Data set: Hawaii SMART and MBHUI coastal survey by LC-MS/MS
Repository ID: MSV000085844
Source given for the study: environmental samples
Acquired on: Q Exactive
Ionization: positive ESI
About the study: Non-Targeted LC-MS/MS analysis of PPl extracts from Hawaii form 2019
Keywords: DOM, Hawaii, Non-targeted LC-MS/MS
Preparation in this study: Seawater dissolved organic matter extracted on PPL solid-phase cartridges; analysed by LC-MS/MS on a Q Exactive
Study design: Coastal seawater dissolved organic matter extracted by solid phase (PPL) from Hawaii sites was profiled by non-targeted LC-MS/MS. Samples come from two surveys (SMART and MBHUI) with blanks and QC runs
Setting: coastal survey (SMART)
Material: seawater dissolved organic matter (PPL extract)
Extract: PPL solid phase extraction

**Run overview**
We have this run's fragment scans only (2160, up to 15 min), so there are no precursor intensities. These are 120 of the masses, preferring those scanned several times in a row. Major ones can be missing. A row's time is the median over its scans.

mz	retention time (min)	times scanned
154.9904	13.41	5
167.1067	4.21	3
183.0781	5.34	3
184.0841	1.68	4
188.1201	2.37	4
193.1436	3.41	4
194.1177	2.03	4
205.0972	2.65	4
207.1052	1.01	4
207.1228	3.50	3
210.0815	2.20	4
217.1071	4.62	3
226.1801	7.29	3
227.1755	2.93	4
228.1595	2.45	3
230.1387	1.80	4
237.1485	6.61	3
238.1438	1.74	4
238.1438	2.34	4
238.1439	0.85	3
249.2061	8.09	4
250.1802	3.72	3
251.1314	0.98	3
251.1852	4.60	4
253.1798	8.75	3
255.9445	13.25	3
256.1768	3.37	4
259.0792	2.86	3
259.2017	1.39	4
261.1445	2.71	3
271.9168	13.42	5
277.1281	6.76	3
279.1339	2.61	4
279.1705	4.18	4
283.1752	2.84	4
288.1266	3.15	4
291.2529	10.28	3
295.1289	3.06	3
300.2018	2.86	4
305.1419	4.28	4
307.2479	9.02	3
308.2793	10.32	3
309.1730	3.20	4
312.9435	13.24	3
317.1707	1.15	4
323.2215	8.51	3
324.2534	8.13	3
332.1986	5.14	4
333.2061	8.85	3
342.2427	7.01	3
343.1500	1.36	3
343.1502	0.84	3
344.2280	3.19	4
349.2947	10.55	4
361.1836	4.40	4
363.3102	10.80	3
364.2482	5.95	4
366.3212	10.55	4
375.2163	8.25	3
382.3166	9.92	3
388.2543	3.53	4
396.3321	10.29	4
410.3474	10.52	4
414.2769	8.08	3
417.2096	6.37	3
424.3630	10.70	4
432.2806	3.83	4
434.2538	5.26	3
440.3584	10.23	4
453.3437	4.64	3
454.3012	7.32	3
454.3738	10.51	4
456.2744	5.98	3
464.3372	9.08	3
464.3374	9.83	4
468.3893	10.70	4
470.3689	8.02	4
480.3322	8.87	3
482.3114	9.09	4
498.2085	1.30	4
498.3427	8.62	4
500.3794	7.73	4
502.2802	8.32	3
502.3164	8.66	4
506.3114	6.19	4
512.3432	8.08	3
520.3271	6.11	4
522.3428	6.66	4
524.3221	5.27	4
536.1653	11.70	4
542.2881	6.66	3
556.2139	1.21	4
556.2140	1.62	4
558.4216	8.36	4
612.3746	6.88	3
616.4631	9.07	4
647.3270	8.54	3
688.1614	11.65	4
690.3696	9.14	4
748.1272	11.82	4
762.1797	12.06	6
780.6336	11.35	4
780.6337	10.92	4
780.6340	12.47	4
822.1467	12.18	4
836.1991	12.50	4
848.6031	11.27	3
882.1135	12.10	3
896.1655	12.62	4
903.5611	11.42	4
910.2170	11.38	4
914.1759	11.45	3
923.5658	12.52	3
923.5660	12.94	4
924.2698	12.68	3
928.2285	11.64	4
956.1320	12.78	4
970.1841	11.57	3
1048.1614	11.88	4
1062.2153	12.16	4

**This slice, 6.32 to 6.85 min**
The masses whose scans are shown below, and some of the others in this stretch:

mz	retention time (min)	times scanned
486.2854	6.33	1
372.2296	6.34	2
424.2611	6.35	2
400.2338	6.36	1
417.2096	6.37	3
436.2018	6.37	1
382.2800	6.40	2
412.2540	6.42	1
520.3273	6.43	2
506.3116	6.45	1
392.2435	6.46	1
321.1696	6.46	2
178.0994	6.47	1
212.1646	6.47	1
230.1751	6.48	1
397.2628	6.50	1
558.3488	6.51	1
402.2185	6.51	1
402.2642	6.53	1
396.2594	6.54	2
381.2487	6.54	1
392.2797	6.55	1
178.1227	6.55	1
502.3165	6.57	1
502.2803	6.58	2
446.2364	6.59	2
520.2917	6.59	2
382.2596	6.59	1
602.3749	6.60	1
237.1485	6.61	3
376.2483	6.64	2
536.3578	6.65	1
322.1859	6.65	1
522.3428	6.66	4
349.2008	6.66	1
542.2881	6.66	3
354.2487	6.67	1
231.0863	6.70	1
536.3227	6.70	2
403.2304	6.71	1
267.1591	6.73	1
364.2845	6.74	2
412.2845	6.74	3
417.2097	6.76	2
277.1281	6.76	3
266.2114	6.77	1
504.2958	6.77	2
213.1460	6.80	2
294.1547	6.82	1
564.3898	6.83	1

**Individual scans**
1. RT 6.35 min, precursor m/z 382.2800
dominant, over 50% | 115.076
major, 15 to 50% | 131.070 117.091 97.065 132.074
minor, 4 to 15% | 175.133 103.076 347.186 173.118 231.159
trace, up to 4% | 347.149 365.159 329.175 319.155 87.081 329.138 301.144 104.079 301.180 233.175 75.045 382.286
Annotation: C18H40NO7+; most likely C18H36O7 as [M+NH4]+. No structure assigned. Confidence 0.95. Likely class: Organooxygen compounds.
Peaks: 175.133 C9H19O3+ | 173.118 C9H17O3+ | 131.070 C6H11O3+ | 117.091 C6H13O2+ | 115.076 C6H11O2+ | 103.076 C5H11O2+ | 97.065 C6H9O+
Ranked candidates for C18H36O7 [M+NH4]+: CC(O)COC(C)COC(C)COC(C)COC(C)COCC1CO1 (in silico): 0.07 | CC(O)COC(C)COCC(C)OCC(C)OCC1COC(C)(C)O1: 0.04 | CC(=O)COCC(C)OCC(C)OCC(C)OCC(C)OCC(C)O (in silico): 0.03 | none of these: 0.86

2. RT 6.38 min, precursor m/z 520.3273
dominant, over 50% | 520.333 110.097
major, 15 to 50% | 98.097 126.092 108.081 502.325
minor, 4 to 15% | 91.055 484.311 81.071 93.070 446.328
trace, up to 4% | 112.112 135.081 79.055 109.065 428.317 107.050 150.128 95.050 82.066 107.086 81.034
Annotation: Neutral losses: C2H2O3 to 446.328. Tentative formulas, best first: C29H46NO7+, score 0.68. Assuming C29H46NO7+: peaks explained: 446.328 C27H44NO4+, 428.317 C27H42NO3+, 150.128 C10H16N+, 135.081 C9H11O+, 126.092 C7H12NO+, 112.112 C7H14N+, 110.097 C7H12N+, 109.065 C7H9O+, 108.081 C7H10N+, 107.086 C8H11+, 107.050 C7H7O+, 98.097 C6H12N+, 95.050 C6H7O+, 93.070 C7H9+, 91.055 C7H7+, 82.066 C5H8N+, 81.071 C6H9+, 81.034 C5H5O+, 79.055 C6H7+. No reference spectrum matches.

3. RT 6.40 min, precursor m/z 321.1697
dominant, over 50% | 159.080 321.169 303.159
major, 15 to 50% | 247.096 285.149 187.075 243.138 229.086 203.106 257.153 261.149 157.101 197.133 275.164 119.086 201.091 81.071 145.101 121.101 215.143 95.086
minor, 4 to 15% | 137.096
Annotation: C18H25O5+; most likely C18H24O5 as [M+H]+. No structure assigned. Confidence 0.76.
Peaks: 321.169 C18H25O5+ (precursor) | 303.159 C18H23O4+ (loss of H2O) | 285.149 C18H21O3+ (loss of 2 H2O) | 275.164 C17H23O3+ (loss of CH2O2) | 261.149 C16H21O3+ (loss of C2H4O2) | 257.153 C17H21O2+ (loss of CH2O2 + H2O) | 247.096 C14H15O4+ (loss of C4H10O) | 243.138 C16H19O2+ (loss of C2H6O3) | 215.143 C15H19O+ | 203.106 C13H15O2+ | 201.091 C13H13O2+ | 197.133 C15H17+ | 187.075 C12H11O2+ | 159.080 C11H11O+ | 157.101 C12H13+ | 145.101 C11H13+ | 137.096 C9H13O+ | 121.101 C9H13+ | 119.086 C9H11+ | 95.086 C7H11+ | 81.071 C6H9+

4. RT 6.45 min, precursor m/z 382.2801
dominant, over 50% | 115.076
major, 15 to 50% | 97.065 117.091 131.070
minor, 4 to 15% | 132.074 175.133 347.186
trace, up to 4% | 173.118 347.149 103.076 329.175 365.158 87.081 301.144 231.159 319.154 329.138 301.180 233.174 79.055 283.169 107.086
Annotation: C18H40NO7+; most likely C18H36O7 as [M+NH4]+. No structure assigned. Confidence 0.94.
Peaks: 175.133 C9H19O3+ | 131.070 C6H11O3+ | 117.091 C6H13O2+ | 115.076 C6H11O2+ | 97.065 C6H9O+

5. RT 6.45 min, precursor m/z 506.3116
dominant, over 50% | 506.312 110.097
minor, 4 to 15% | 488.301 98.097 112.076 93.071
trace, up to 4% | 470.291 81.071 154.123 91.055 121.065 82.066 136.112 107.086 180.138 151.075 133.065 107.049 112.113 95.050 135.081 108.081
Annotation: Ion formula probably C28H44NO7+. Confidence 0.86.
Peaks: 506.312 C28H44NO7+ (precursor) | 488.301 C28H42NO6+ (loss of H2O) | 470.291 C28H40NO5+ (loss of 2 H2O) | 154.123 C9H16NO+ | 112.076 C6H10NO+ | 110.097 C7H12N+ | 98.097 C6H12N+ | 93.071 C7H9+ | 91.055 C7H7+ | 81.071 C6H9+

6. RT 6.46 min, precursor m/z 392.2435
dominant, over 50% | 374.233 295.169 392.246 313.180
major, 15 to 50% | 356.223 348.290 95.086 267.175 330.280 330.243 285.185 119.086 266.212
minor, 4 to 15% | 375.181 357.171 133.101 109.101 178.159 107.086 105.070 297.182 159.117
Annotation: Composition C22H34NO5+; not identified further. Confidence 1.00.
Peaks: 392.246 C22H34NO5+ (precursor) | 374.233 C22H32NO4+ (loss of H2O) | 356.223 C22H30NO3+ (loss of 2 H2O) | 330.243 C21H32NO2+ (loss of CH2O3) | 313.180 C20H25O3+ | 295.169 C20H23O2+ | 285.185 C19H25O2+ | 267.175 C19H23O+ | 266.212 C16H28NO2+ | 178.159 C12H20N+ | 159.117 C12H15+ | 133.101 C10H13+ | 119.086 C9H11+ | 109.101 C8H13+ | 107.086 C8H11+ | 105.070 C8H9+ | 95.086 C7H11+

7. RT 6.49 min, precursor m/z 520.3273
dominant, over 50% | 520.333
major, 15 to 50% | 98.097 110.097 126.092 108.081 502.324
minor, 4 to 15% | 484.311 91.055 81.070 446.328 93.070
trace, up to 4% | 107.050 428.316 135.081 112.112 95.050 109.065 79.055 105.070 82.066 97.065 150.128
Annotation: Neutral losses: C2H2O3 to 446.328. Tentative formulas, best first: C29H46NO7+, score 0.62. Assuming C29H46NO7+: fragments: 446.328 C27H44NO4+, 428.316 C27H42NO3+, 150.128 C10H16N+, 135.081 C9H11O+, 126.092 C7H12NO+, 112.112 C7H14N+, 110.097 C7H12N+, 109.065 C7H9O+, 108.081 C7H10N+, 107.050 C7H7O+, 105.070 C8H9+, 98.097 C6H12N+, 97.065 C6H9O+, 95.050 C6H7O+, 93.070 C7H9+, 91.055 C7H7+, 82.066 C5H8N+, 81.070 C6H9+, 79.055 C6H7+. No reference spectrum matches.

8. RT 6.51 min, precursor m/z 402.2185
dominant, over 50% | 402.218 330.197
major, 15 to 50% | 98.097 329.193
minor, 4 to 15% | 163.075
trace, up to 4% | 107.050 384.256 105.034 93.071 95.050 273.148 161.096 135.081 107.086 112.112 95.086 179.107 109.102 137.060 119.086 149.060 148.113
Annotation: Small ions: 98.097 C6H12N+. Tentative formulas, best first: C25H28N3O2+, score 0.09. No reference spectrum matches.

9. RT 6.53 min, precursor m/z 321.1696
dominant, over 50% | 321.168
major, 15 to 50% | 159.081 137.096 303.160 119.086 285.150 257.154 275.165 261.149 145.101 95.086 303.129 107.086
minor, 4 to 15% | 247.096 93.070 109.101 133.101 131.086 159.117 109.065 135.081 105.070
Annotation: C18H25O5+; most likely C18H24O5 as [M+H]+. No structure assigned. Confidence 0.76.
Peaks: 321.168 C18H25O5+ (precursor) | 303.160 C18H23O4+ (loss of H2O) | 285.150 C18H21O3+ (loss of 2 H2O) | 275.165 C17H23O3+ (loss of CH2O2) | 261.149 C16H21O3+ (loss of C2H4O2) | 257.154 C17H21O2+ (loss of CH2O2 + H2O) | 159.117 C12H15+ | 159.081 C11H11O+ | 145.101 C11H13+ | 137.096 C9H13O+ | 135.081 C9H11O+ | 133.101 C10H13+ | 131.086 C10H11+ | 119.086 C9H11+ | 109.101 C8H13+ | 109.065 C7H9O+ | 107.086 C8H11+ | 105.070 C8H9+ | 95.086 C7H11+ | 93.070 C7H9+

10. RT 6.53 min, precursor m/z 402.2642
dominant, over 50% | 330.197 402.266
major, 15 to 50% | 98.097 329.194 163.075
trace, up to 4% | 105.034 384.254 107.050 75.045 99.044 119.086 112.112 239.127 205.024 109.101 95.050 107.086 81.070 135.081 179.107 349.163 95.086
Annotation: Composition C24H36NO4+; not identified further.

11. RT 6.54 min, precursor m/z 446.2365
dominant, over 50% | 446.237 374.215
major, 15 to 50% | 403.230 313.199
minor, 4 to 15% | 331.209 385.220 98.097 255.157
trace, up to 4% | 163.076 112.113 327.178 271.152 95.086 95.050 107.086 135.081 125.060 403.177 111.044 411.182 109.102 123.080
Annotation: Neutral losses: HNCO to 403.230. Small ions: 98.097 C6H12N+. Tentative formulas, best first: C25H36NO4S+, score 0.33. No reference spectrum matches.

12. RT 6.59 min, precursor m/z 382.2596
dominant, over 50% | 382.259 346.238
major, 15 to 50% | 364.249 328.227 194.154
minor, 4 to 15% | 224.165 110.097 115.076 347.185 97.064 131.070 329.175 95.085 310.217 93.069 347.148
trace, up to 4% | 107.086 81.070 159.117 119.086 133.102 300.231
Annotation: Ion formula probably C21H36NO5+. Confidence 0.65.
Peaks: 382.259 C21H36NO5+ (precursor) | 364.249 C21H34NO4+ (loss of H2O) | 346.238 C21H32NO3+ (loss of 2 H2O) | 328.227 C21H30NO2+ (loss of 3 H2O) | 310.217 C21H28NO+ | 224.165 C13H22NO2+ | 194.154 C12H20NO+ | 159.117 C12H15+ | 133.102 C10H13+ | 131.070 C6H11O3+ | 119.086 C9H11+ | 115.076 C6H11O2+ | 110.097 C7H12N+ | 107.086 C8H11+ | 97.064 C6H9O+ | 95.085 C7H11+ | 93.069 C7H9+ | 81.070 C6H9+

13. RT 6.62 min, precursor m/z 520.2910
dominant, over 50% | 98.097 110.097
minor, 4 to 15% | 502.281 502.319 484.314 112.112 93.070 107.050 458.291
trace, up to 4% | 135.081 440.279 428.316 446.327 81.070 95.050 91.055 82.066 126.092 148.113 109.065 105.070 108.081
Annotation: Ion formula probably C28H42NO8+. Another ion of the same compound would help confirm this. Confidence 0.88.
Peaks: 502.281 C28H40NO7+ (loss of H2O) | 458.291 C27H40NO5+ (loss of CH2O3) | 112.112 C7H14N+ | 110.097 C7H12N+ | 107.050 C7H7O+ | 98.097 C6H12N+ | 93.070 C7H9+

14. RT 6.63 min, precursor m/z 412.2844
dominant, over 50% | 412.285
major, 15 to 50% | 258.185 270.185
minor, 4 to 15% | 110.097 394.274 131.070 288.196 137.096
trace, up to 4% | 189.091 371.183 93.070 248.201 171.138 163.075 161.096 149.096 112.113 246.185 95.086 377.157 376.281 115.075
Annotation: Composition C26H38NO3+; not identified further. Confidence 1.00.
Peaks: 412.285 C26H38NO3+ (precursor) | 394.274 C26H36NO2+ (loss of H2O) | 288.196 C18H26NO2+ | 270.185 C18H24NO+ | 258.185 C17H24NO+ | 248.201 C16H26NO+ | 189.091 C12H13O2+ | 171.138 C10H19O2+ | 137.096 C9H13O+ | 131.070 C6H11O3+ | 110.097 C7H12N+ | 93.070 C7H9+

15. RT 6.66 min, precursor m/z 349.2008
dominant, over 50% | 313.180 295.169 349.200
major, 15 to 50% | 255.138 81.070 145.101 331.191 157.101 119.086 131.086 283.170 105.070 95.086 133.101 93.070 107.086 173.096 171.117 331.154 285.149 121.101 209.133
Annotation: Composition C20H29O5+; not identified further. Confidence 0.99.
Peaks: 349.200 C20H29O5+ (precursor) | 331.191 C20H27O4+ (loss of H2O) | 313.180 C20H25O3+ (loss of 2 H2O) | 295.169 C20H23O2+ (loss of 3 H2O) | 285.149 C18H21O3+ | 283.170 C19H23O2+ | 255.138 C17H19O2+ | 173.096 C12H13O+ | 171.117 C13H15+ | 157.101 C12H13+ | 145.101 C11H13+ | 133.101 C10H13+ | 131.086 C10H11+ | 121.101 C9H13+ | 119.086 C9H11+ | 107.086 C8H11+ | 105.070 C8H9+ | 95.086 C7H11+ | 93.070 C7H9+ | 81.070 C6H9+

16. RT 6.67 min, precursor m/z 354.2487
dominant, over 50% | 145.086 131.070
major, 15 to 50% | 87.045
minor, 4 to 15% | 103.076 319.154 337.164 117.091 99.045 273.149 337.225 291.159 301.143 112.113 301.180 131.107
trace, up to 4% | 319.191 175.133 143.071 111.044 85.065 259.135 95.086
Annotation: C16H36NO7+; most likely C16H32O7 as [M+NH4]+. No structure assigned. Confidence 0.92.
Peaks: 145.086 C7H13O3+ | 131.107 C7H15O2+ | 131.070 C6H11O3+ | 117.091 C6H13O2+ | 103.076 C5H11O2+ | 99.045 C5H7O2+ | 87.045 C4H7O2+

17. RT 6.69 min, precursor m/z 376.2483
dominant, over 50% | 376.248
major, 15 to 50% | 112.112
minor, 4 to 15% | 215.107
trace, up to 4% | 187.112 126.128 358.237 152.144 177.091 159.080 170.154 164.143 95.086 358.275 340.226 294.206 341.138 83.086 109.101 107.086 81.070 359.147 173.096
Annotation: Composition C22H34NO4+; not identified further. Confidence 0.99.
Peaks: 376.248 C22H34NO4+ (precursor) | 215.107 C14H15O2+ | 187.112 C13H15O+ | 177.091 C11H13O2+ | 170.154 C10H20NO+ | 164.143 C11H18N+ | 159.080 C11H11O+ | 152.144 C10H18N+ | 126.128 C8H16N+ | 112.112 C7H14N+ | 95.086 C7H11+

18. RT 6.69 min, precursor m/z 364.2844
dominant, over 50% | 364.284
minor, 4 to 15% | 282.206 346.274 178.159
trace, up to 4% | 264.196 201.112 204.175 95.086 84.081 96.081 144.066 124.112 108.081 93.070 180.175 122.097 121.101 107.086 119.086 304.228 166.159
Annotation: Composition C22H38NO3+; not identified further. Confidence 1.00.
Peaks: 364.284 C22H38NO3+ (precursor) | 346.274 C22H36NO2+ (loss of H2O) | 304.228 C19H30NO2+ (loss of C3H8O) | 282.206 C16H28NO3+ (loss of C6H10) | 264.196 C16H26NO2+ | 204.175 C14H22N+ | 180.175 C12H22N+ | 178.159 C12H20N+ | 166.159 C11H20N+ | 144.066 C6H10NO3+ | 124.112 C8H14N+ | 122.097 C8H12N+ | 121.101 C9H13+ | 119.086 C9H11+ | 108.081 C7H10N+ | 107.086 C8H11+ | 96.081 C6H10N+ | 95.086 C7H11+ | 93.070 C7H9+ | 84.081 C5H10N+

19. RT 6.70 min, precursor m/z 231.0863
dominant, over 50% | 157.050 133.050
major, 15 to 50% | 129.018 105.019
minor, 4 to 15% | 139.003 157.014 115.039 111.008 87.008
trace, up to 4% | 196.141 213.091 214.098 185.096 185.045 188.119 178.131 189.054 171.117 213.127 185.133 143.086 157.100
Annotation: C10H15O6+; most likely C10H14O6 as [M+H]+. No structure assigned. Confidence 0.77.
Peaks: 157.050 C7H9O4+ (loss of C3H6O2) | 157.014 C6H5O5+ (loss of C4H10O) | 133.050 C5H9O4+ (loss of C5H6O2) | 129.018 C5H5O4+ | 115.039 C5H7O3+ | 111.008 C5H3O3+ | 105.019 C3H5O4+ | 87.008 C3H3O3+
Ranked candidates: 5-ethoxy-3-ethoxycarbonyl-3-hydroxy-5-oxopentanoic acid, CCOC(=O)CC(O)(CC(=O)O)C(=O)OCC as [M+H-H2O]+: 0.07 | CCOC(=O)CC(=O)CC(=O)C(=O)OCC as [M+H]+ (in silico): 0.06 | CCOC(=O)CC(O)(CC(=O)OCC)C(=O)O as [M+H-H2O]+: 0.05 | none of these: 0.82

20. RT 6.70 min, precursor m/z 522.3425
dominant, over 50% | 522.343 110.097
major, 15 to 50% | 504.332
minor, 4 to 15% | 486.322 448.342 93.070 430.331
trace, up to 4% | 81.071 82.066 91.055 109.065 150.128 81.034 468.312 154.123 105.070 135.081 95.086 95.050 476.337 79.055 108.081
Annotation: Composition C29H48NO7+; not identified further. Confidence 1.00.
Peaks: 522.343 C29H48NO7+ (precursor) | 504.332 C29H46NO6+ (loss of H2O) | 486.322 C29H44NO5+ (loss of 2 H2O) | 448.342 C27H46NO4+ (loss of C2H2O3) | 430.331 C27H44NO3+ (loss of C2H4O4) | 110.097 C7H12N+ | 93.070 C7H9+

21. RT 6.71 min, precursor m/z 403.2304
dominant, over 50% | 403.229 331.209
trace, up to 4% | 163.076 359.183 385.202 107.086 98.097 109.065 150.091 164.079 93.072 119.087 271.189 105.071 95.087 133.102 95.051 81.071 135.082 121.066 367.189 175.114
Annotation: C18H36NaO8+; most likely C18H36O8 as [M+Na]+. No structure assigned. Confidence 0.94. Likely class: Carboxylic acids and derivatives.
Peaks: 403.229 C18H36NaO8+ (precursor) | 331.209 C15H32NaO6+ (loss of C3H4O2)
Ranked candidates for C18H36O8 [M+Na]+: CCC(C)COCCOCCOCCOCCOCCOCCC(=O)O: 0.27 | CCCCCOCCOCCOCCOCCOCCOCCC(=O)O: 0.22 | CC(O)COC(C)COC(C)COC(C)COC(C)COCCC(=O)O: 0.05 | none of these: 0.46

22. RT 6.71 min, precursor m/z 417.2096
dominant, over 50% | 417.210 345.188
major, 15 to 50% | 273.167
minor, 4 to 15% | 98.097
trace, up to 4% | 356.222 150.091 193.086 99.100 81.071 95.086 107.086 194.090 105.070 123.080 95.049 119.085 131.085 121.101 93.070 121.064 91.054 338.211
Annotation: C18H34NaO9+; most likely C18H34O9 as [M+Na]+. No structure assigned. Confidence 0.92. Likely class: Carboxylic acids and derivatives.
Peaks: 417.210 C18H34NaO9+ (precursor) | 345.188 C15H30NaO7+ (loss of C3H4O2) | 273.167 C12H26NaO5+
Ranked candidates for C18H34O9 [M+Na]+: O=C(O)CCOCCCOCCCOCCCOCCCOCCC(=O)O (in silico): 0.15 | C=CCOCCOCCOCCOCCOCCOCCOCCC(=O)O: 0.08 | none of these: 0.77

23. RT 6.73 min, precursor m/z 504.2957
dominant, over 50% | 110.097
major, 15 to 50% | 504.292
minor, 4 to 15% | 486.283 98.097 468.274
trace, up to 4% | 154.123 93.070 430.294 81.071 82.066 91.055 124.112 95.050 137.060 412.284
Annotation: Level 4: C28H41NO7 | [M+H]+.
Peaks: 504.292 C28H42NO7+ (precursor) | 468.274 C28H38NO5+ (loss of 2 H2O) | 110.097 C7H12N+ | 98.097 C6H12N+

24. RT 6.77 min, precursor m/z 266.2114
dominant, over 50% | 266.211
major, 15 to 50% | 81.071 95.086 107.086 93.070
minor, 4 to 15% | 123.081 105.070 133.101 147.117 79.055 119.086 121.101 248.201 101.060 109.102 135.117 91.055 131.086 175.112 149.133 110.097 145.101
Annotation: Composition C16H28NO2+; not identified further. Confidence 1.00.
Peaks: 266.211 C16H28NO2+ (precursor) | 248.201 C16H26NO+ (loss of H2O) | 149.133 C11H17+ | 147.117 C11H15+ | 145.101 C11H13+ | 135.117 C10H15+ | 133.101 C10H13+ | 131.086 C10H11+ | 123.081 C8H11O+ | 121.101 C9H13+ | 119.086 C9H11+ | 110.097 C7H12N+ | 109.102 C8H13+ | 107.086 C8H11+ | 105.070 C8H9+ | 101.060 C5H9O2+ | 95.086 C7H11+ | 93.070 C7H9+ | 91.055 C7H7+ | 81.071 C6H9+ | 79.055 C6H7+

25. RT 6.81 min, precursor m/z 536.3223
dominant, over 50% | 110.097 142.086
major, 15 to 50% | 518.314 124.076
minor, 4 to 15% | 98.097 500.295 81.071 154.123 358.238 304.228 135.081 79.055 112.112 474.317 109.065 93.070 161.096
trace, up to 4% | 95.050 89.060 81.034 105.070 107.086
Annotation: Ion formula probably C29H46NO8+. Confidence 0.60.
Peaks: 518.314 C29H44NO7+ (loss of H2O) | 358.238 C22H32NO3+ | 304.228 C19H30NO2+ | 161.096 C11H13O+ | 154.123 C9H16NO+ | 142.086 C7H12NO2+ | 135.081 C9H11O+ | 124.076 C7H10NO+ | 112.112 C7H14N+ | 110.097 C7H12N+ | 109.065 C7H9O+ | 98.097 C6H12N+ | 93.070 C7H9+ | 81.071 C6H9+ | 79.055 C6H7+

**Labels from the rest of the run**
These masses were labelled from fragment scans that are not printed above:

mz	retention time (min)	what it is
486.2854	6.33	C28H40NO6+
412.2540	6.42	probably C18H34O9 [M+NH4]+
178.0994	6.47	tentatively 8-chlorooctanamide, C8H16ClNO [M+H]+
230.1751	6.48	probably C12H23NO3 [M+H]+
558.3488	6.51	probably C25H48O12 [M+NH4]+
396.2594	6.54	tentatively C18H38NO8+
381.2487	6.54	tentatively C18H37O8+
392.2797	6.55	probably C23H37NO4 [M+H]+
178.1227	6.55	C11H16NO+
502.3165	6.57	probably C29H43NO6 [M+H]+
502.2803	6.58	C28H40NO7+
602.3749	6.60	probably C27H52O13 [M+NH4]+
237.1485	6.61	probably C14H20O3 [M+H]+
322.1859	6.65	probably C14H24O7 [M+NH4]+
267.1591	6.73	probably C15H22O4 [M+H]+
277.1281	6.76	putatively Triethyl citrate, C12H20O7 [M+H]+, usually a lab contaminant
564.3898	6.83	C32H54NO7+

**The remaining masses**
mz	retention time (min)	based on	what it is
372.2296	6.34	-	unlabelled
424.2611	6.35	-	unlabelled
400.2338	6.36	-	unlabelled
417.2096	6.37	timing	probably [M+Na]+ of the molecule that gives 412.2540 (C18H34O9)
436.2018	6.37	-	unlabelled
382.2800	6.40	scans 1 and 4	probably C18H36O7 [M+NH4]+
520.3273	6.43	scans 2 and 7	unlabelled
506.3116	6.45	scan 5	tentatively C28H44NO7+
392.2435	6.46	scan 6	C22H34NO5+
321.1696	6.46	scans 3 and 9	probably C18H24O5 [M+H]+
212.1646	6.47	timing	probably [M+H-H2O]+ of the molecule that gives 230.1751 (C12H23NO3)
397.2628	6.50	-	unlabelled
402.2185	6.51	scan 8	unlabelled
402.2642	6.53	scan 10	probably C24H36NO4+
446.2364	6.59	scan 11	unlabelled
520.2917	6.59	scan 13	tentatively C28H42NO8+
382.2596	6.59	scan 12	tentatively C21H36NO5+
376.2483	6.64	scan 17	C22H34NO4+
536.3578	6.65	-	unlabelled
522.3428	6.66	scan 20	C29H48NO7+
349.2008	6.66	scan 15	C20H29O5+
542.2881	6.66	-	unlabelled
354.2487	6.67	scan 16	probably C16H32O7 [M+NH4]+
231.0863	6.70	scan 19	probably C10H14O6 [M+H]+
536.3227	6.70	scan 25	tentatively C29H46NO8+
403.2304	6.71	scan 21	probably C18H36O8 [M+Na]+
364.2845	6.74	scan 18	C22H38NO3+
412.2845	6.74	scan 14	C26H38NO3+
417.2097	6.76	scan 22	probably C18H34O9 [M+Na]+
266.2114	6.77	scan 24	C16H28NO2+
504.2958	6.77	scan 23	probably C28H41NO7 [M+H]+
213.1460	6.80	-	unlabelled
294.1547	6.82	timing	probably [M+NH4]+ of the molecule that gives 277.1281 (putatively Triethyl citrate), usually a lab contaminant

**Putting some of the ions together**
- At 6.42 min, 2 masses probably come from one molecule, C18H34O9: 412.2540 [M+NH4]+ and 417.2096 [M+Na]+.
- At 6.48 min, 2 masses probably come from one molecule, C12H23NO3: 230.1751 [M+H]+ and 212.1646 [M+H-H2O]+.
- At 6.76 min, 2 masses probably come from one molecule, putatively Triethyl citrate (C12H20O7), usually a lab contaminant: 277.1281 [M+H]+ and 294.1547 [M+NH4]+.